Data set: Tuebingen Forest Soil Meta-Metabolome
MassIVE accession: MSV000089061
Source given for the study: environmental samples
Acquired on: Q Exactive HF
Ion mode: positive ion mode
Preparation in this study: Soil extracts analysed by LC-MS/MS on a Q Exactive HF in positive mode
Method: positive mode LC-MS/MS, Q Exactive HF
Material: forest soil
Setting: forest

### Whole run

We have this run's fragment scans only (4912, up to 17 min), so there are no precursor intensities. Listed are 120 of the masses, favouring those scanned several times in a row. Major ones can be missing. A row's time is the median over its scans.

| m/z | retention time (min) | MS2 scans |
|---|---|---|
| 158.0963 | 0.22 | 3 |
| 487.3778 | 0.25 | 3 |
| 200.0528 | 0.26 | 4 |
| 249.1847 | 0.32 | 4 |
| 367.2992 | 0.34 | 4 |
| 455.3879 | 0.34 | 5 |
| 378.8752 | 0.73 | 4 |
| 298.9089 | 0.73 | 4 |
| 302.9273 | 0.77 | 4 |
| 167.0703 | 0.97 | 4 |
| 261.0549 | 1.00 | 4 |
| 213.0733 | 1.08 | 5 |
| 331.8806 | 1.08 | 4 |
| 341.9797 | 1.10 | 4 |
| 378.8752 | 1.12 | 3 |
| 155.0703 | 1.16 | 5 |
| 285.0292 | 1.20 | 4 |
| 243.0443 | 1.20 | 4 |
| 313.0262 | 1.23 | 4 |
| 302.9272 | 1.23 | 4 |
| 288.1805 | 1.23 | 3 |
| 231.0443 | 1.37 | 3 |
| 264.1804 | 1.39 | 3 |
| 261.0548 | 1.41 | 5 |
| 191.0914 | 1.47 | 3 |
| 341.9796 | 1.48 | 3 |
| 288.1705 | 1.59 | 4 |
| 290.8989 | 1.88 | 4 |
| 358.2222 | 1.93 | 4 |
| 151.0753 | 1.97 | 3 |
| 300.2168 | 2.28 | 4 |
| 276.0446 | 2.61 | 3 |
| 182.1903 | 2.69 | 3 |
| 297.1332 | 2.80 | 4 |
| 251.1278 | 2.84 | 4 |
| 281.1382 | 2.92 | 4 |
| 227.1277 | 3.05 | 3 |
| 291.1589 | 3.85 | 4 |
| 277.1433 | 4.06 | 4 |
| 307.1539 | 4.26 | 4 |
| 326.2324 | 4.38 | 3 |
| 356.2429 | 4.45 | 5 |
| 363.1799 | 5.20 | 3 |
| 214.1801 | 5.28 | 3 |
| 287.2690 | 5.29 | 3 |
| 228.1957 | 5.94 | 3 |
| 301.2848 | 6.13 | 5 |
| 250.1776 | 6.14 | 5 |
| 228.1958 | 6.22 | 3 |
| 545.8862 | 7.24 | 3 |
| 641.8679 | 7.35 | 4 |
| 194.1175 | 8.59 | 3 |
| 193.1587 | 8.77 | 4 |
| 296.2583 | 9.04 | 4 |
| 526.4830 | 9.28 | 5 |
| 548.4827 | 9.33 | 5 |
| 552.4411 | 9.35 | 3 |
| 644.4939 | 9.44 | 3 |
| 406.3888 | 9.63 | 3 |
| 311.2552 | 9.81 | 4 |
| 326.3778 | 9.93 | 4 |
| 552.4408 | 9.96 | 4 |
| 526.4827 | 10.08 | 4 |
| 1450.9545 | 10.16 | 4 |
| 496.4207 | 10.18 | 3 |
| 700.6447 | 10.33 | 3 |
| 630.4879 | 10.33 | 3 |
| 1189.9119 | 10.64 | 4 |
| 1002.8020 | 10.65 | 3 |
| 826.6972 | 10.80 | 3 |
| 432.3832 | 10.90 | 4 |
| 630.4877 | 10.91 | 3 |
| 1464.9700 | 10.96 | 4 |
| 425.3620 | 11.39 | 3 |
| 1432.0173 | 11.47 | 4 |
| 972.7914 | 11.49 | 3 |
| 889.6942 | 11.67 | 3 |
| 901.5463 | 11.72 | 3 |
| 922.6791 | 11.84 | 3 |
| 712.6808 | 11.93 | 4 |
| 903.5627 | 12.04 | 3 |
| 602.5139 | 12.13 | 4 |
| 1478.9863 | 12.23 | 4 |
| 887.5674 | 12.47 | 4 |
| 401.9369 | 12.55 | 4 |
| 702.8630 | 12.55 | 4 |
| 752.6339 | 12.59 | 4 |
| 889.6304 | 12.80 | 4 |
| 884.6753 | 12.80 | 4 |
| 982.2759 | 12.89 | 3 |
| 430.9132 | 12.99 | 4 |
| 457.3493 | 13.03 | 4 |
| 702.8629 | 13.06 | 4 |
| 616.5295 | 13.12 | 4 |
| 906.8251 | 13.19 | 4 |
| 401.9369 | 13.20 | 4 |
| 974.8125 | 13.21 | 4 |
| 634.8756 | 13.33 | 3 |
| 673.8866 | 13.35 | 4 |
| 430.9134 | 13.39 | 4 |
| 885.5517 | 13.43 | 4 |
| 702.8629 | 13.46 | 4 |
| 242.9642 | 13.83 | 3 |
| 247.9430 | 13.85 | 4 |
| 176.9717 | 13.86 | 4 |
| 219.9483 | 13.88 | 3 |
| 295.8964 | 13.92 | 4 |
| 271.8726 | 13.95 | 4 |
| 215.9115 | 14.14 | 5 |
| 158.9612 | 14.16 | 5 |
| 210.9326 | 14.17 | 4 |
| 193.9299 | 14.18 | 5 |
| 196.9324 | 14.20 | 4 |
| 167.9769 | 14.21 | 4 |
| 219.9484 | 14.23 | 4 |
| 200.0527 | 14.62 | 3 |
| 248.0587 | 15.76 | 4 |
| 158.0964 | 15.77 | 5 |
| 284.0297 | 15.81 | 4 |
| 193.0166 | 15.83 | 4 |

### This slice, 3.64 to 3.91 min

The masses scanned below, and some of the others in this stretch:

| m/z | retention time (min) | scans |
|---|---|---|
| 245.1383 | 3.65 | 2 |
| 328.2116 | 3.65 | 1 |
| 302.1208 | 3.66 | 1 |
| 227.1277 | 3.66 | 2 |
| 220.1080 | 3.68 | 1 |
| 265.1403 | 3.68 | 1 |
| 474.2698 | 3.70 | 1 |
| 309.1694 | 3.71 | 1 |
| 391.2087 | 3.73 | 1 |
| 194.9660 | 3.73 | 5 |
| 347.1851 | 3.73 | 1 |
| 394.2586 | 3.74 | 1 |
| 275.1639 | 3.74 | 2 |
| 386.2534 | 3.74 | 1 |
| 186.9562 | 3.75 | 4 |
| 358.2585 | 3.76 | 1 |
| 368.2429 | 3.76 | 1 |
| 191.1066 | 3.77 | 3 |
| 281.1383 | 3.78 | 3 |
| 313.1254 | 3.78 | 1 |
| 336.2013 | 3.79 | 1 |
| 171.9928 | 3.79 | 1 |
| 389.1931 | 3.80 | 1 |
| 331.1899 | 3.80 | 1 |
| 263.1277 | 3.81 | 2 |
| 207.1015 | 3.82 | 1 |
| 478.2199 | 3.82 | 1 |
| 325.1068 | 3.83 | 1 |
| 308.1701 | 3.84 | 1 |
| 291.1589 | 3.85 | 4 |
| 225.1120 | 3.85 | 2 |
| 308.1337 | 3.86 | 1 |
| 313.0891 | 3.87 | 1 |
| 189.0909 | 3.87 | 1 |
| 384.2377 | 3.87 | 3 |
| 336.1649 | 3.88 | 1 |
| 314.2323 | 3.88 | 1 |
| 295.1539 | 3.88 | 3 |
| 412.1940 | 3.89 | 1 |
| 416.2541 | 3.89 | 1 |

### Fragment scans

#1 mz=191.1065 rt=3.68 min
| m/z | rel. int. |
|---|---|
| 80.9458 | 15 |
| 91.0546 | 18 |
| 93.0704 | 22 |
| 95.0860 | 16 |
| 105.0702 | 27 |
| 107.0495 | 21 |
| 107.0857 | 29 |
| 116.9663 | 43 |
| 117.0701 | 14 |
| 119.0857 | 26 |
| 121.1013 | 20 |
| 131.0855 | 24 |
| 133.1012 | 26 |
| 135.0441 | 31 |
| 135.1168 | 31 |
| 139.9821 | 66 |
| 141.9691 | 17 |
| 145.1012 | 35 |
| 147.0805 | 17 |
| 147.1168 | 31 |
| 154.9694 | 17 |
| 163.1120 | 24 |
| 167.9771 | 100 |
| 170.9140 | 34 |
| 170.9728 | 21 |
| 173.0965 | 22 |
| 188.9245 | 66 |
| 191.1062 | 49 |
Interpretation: Ion formula probably C12H15O2+. Estimated probability 0.89.

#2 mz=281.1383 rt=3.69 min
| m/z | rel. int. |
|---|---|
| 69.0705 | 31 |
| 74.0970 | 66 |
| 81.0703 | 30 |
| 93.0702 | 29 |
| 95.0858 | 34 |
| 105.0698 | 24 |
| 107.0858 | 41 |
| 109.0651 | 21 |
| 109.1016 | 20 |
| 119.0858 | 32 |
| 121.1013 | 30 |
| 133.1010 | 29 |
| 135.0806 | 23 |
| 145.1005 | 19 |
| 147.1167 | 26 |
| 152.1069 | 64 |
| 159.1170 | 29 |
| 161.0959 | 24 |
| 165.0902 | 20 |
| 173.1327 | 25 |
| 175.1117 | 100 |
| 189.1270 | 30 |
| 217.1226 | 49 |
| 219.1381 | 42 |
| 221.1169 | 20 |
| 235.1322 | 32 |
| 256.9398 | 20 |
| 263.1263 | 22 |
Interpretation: Likely formula C15H20O5 ([M+H]+, ion C15H21O5+). Estimated probability 0.92.

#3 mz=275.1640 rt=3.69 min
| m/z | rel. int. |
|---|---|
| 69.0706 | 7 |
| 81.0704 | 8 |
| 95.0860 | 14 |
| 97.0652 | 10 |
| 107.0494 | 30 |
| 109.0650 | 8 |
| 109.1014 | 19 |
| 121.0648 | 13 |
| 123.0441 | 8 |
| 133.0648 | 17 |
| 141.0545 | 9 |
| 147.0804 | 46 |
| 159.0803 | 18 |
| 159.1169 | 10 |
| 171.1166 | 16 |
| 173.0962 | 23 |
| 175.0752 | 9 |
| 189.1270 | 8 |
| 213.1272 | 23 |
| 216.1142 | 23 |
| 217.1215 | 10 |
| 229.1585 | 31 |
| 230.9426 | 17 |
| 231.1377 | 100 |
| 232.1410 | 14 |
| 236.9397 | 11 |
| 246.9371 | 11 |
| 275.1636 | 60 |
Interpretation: Ion formula C17H23O3+; adduct and structure open. Estimated probability 1.00.

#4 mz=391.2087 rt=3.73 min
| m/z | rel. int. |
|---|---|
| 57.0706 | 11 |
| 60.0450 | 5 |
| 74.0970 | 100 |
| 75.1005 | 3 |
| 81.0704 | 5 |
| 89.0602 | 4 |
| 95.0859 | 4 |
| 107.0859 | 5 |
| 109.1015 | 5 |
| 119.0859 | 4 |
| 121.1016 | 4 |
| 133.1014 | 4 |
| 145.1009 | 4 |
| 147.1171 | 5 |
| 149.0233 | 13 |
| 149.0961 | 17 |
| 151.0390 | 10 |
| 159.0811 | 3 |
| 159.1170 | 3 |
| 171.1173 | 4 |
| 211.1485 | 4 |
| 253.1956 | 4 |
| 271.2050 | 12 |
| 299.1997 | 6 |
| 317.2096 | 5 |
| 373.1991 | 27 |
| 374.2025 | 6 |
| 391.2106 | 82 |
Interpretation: Likely formula C20H32O6 ([M+Na]+, ion C20H32NaO6+).

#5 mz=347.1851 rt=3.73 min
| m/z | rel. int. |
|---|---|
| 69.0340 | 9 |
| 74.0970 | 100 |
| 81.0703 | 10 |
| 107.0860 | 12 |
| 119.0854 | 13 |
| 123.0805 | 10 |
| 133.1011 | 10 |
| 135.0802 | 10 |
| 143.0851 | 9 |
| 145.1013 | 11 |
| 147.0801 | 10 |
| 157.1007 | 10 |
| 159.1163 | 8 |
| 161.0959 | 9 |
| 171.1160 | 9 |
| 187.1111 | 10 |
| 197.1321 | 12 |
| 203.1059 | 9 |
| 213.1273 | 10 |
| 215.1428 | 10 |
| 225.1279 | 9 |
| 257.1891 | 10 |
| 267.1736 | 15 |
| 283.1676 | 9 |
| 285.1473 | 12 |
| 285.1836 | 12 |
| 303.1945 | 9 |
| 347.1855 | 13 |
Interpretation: Ion formula C20H27O5+; adduct and structure open.

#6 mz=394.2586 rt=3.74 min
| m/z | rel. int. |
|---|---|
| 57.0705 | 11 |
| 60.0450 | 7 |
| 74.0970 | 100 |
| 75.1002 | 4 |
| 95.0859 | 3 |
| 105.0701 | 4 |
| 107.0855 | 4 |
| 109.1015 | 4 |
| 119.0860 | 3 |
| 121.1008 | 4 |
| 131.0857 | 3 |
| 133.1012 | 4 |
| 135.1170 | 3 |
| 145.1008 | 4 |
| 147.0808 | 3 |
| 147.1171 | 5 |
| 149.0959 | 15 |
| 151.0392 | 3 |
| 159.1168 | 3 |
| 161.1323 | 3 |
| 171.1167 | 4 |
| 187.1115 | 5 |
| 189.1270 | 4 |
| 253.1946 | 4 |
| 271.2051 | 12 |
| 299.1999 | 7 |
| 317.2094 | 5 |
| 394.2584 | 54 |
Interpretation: Ion formula C22H36NO5+; adduct and structure open. Estimated probability 1.00. Likely class: Prenol lipids.

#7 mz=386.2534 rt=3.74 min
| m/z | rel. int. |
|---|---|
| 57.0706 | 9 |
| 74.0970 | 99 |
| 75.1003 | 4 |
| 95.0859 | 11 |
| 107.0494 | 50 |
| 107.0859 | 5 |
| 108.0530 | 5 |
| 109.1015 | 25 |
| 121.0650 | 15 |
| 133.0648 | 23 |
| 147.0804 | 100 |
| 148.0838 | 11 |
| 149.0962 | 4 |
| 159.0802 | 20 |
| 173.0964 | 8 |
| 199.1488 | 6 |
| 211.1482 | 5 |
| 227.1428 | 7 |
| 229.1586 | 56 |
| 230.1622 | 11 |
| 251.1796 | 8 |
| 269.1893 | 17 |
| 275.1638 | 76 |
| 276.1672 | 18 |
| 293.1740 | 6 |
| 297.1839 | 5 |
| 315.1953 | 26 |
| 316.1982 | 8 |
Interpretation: Elutes with scan 4, and the two masses fit one molecule, C20H32O6, as [M+Na]+ there and [M+NH4]+ here. The ion is then C20H36NO6+.

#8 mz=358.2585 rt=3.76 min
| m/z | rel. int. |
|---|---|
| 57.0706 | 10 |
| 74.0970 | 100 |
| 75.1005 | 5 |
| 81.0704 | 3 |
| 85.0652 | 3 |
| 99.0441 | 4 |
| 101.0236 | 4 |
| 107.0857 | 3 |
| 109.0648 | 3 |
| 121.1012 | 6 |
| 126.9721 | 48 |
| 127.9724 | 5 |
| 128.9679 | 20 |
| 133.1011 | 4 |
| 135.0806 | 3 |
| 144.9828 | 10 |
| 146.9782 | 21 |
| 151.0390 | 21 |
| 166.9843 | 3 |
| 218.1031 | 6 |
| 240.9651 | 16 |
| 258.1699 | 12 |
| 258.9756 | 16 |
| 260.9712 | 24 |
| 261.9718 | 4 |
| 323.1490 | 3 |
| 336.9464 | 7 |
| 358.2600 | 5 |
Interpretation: Ion formula probably C19H36NO5+. Much of the strong signal is not assigned to this ion.

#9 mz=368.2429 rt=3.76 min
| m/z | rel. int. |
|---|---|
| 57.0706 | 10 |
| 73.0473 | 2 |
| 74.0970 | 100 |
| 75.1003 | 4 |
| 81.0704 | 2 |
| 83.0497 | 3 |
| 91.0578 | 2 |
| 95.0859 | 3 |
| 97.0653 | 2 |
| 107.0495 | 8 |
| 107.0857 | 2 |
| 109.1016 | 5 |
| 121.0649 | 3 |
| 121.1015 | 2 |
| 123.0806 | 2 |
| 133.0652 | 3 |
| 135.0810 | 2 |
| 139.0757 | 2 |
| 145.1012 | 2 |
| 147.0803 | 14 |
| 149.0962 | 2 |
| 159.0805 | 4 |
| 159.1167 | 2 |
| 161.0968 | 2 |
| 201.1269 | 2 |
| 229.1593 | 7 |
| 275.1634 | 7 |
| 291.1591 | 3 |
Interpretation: Ion formula C20H34NO5+; adduct and structure open. Estimated probability 0.98.

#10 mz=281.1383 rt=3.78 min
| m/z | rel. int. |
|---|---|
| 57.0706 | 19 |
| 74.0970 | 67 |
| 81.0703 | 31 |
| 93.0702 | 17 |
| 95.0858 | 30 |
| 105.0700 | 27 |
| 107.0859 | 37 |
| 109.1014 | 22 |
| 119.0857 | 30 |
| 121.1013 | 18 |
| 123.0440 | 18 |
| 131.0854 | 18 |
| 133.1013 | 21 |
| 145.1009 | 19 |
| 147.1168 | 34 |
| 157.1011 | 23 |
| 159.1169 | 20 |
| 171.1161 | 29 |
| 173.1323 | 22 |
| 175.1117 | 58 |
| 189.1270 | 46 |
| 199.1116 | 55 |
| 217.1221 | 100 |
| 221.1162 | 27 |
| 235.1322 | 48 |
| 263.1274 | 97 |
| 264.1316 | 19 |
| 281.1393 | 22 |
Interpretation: Likely formula C15H20O5 ([M+H]+, ion C15H21O5+). Estimated probability 0.93.

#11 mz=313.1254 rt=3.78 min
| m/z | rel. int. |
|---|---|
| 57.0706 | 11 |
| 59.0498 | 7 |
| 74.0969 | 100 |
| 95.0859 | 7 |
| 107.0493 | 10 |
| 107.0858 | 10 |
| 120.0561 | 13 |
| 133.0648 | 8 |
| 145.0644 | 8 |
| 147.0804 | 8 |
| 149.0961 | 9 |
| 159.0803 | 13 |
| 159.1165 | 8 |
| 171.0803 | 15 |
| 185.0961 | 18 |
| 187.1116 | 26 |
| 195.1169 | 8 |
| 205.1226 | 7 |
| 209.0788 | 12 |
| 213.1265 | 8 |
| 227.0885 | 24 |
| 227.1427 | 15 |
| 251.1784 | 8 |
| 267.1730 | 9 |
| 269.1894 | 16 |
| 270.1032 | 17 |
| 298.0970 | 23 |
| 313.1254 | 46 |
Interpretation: Ion formula probably C13H22NaO7+. This ion alone may not settle the call. Much of the strong signal is not assigned to this ion.

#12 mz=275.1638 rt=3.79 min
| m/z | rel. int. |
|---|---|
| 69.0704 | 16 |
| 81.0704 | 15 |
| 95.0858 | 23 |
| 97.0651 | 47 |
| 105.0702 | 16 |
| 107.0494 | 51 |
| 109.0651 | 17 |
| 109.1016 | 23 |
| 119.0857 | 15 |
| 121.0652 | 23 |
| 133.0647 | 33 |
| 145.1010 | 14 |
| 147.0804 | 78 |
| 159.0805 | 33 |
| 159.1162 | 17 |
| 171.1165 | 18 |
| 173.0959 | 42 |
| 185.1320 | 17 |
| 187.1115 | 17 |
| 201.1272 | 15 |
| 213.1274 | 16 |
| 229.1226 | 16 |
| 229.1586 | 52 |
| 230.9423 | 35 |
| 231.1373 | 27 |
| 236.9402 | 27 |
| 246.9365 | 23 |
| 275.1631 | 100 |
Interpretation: Likely formula C17H22O3 ([M+H]+, ion C17H23O3+). Estimated probability 0.77.
Candidates for C17H22O3 [M+H]+, with the chance of each:
- 0.22 Podocarpic acid, CC1(C(=O)O)CCCC2(C)c3cc(O)ccc3CCC12
- 0.07 CC12CCCC3(OC1=O)C2CC=C1CC(=O)CCC13C
- 0.05 CC12CCC(=O)C=C1CCC1C2=CCCC1(C)C(=O)O
- 0.03 13-Hydroxy-8,11,13-podocarpatrien-18-oic acid, CC1(C(=O)O)CCCC2(C)c3ccc(O)cc3CCC12
- 0.63 something else

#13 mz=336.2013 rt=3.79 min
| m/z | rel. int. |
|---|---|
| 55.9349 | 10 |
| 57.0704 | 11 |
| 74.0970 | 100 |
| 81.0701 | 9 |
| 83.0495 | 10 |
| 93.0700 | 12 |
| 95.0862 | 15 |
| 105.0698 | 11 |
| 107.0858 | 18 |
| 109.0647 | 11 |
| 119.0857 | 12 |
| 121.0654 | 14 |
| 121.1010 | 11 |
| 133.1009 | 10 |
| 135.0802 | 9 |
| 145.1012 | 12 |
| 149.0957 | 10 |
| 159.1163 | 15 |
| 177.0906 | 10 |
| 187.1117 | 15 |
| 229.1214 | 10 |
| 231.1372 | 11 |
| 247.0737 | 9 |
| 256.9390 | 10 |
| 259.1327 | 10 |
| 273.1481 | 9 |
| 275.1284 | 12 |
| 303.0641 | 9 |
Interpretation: Ion formula probably C15H30NO7+. This spectrum alone may not be enough to confirm it. Estimated probability 0.68.

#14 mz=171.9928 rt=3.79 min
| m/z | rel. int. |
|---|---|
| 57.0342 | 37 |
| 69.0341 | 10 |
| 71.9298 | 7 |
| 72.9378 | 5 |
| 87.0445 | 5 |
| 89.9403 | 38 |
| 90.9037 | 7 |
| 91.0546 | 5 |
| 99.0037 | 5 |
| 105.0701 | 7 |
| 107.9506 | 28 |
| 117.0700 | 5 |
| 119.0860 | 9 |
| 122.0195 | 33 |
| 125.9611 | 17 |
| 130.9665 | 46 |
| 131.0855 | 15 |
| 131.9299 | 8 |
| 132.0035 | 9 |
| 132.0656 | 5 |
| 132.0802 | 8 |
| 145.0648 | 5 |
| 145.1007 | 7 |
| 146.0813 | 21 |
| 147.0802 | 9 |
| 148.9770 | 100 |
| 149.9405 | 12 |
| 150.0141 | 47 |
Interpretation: Likely iron adduct ion: FeC4H8N2O2+. This scan alone may not settle the call. Estimated probability 0.92.

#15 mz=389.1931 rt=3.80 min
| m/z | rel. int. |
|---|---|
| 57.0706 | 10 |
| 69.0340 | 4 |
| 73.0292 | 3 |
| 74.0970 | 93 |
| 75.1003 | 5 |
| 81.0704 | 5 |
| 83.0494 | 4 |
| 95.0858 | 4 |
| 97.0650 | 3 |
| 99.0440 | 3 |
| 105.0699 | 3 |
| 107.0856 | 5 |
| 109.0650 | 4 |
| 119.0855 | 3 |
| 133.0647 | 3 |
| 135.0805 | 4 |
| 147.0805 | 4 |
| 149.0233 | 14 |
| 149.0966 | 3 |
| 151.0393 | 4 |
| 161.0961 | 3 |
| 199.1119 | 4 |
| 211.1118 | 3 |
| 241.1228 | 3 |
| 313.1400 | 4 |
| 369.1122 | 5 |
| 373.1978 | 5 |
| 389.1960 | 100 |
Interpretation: Likely formula C20H30O6 ([M+Na]+, ion C20H30NaO6+).

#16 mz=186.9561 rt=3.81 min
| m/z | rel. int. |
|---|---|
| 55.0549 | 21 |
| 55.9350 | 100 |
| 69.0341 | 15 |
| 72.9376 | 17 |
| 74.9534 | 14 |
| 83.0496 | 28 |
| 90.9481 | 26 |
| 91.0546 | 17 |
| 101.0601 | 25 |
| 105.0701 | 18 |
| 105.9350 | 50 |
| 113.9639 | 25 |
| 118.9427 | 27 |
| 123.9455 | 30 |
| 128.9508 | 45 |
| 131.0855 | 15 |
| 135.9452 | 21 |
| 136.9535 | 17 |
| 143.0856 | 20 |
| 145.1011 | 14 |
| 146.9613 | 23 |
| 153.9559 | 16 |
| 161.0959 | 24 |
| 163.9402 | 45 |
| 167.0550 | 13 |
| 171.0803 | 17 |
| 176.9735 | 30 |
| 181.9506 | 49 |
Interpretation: Reads as inorganic or metal-containing ion. Estimated probability 0.80.

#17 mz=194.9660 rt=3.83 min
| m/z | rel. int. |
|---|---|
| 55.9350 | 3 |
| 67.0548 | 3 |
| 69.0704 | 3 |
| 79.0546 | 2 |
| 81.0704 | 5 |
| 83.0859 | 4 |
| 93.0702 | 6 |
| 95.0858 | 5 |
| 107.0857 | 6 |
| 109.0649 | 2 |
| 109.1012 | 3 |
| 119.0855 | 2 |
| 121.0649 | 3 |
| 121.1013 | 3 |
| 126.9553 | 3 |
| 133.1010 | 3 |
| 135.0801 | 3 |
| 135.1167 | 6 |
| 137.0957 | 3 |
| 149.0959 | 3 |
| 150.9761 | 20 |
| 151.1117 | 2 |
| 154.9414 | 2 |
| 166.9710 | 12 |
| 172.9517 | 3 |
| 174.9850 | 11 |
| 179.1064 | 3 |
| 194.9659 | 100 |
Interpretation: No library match. No formula scored well. Mass differences fit CO to 166.9710, CO2 to 150.9761.

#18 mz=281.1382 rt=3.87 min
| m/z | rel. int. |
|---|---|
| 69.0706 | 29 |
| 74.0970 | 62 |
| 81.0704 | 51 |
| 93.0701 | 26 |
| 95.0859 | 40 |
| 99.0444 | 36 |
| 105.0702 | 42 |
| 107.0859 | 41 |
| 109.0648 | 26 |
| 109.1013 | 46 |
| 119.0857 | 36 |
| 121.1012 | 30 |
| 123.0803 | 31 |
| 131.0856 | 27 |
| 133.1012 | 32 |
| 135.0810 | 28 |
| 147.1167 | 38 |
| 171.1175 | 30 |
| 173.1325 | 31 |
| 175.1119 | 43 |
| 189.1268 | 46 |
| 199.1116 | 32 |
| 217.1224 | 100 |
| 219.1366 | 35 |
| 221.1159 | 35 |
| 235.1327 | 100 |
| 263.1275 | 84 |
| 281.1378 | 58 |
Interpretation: Likely formula C15H20O5 ([M+H]+, ion C15H21O5+). Estimated probability 0.93.

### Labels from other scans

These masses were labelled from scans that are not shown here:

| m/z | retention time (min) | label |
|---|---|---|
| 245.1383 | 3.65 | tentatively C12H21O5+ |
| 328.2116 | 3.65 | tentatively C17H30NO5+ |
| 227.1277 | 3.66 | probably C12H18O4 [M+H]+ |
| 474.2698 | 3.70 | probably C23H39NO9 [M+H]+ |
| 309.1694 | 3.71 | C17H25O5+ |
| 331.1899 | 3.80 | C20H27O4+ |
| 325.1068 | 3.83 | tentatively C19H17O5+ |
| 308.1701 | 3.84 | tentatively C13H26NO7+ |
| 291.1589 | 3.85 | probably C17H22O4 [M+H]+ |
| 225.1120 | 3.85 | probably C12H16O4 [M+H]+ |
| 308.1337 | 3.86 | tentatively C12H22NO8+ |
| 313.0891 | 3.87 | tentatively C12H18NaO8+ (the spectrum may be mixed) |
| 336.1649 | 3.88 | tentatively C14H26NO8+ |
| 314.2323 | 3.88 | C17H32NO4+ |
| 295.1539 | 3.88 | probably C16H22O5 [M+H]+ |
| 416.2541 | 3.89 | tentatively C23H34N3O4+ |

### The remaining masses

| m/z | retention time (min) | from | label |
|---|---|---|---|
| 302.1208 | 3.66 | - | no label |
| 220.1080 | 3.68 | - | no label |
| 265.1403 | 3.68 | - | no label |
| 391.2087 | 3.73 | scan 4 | probably C20H32O6 [M+Na]+ |
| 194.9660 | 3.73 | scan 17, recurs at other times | no label (perhaps background, or a peak's tail) |
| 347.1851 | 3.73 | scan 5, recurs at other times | probably C20H27O5+ (perhaps background, or a peak's tail) |
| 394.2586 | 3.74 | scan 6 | C22H36NO5+ |
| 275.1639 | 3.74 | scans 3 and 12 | probably C17H22O3 [M+H]+ |
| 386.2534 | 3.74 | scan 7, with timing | probably [M+NH4]+ of the molecule that gives 391.2087 (C20H32O6) |
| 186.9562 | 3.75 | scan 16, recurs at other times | probably an inorganic or metal-containing ion (perhaps background, or a peak's tail) |
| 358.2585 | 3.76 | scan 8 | tentatively C19H36NO5+ (the spectrum may be mixed) |
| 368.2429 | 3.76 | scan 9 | C20H34NO5+ |
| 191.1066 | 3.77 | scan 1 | tentatively C12H15O2+ |
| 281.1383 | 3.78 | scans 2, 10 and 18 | probably C15H20O5 [M+H]+ |
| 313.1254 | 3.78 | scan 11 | tentatively C13H22NaO7+ (the spectrum may be mixed) |
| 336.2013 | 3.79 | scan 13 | tentatively C15H30NO7+ |
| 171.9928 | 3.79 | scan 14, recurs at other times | probably an iron adduct ion (perhaps background, or a peak's tail) |
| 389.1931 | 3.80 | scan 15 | probably C20H30O6 [M+Na]+ |
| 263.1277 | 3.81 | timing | probably [M+H-H2O]+ of the molecule that gives 281.1383 (C15H20O5) |
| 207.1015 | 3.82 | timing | probably [M+H-H2O]+ of the molecule that gives 225.1120 (C12H16O4) |
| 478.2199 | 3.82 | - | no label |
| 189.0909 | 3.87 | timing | probably [M+H-2H2O]+ of the molecule that gives 225.1120 (C12H16O4) |
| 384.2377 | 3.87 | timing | probably [M+NH4]+ of the molecule that gives 389.1931 (C20H30O6) |
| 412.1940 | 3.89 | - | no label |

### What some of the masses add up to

- At 3.73 min, 2 masses probably come from one molecule, C20H32O6: 391.2087 [M+Na]+ and 386.2534 [M+NH4]+.
- At 3.78 min, 2 masses probably come from one molecule, C15H20O5: 281.1383 [M+H]+ and 263.1277 [M+H-H2O]+.
- At 3.80 min, 2 masses probably come from one molecule, C20H30O6: 389.1931 [M+Na]+ and 384.2377 [M+NH4]+.
- At 3.85 min, 3 masses probably come from one molecule, C12H16O4: 225.1120 [M+H]+, 207.1015 [M+H-H2O]+ and 189.0909 [M+H-2H2O]+.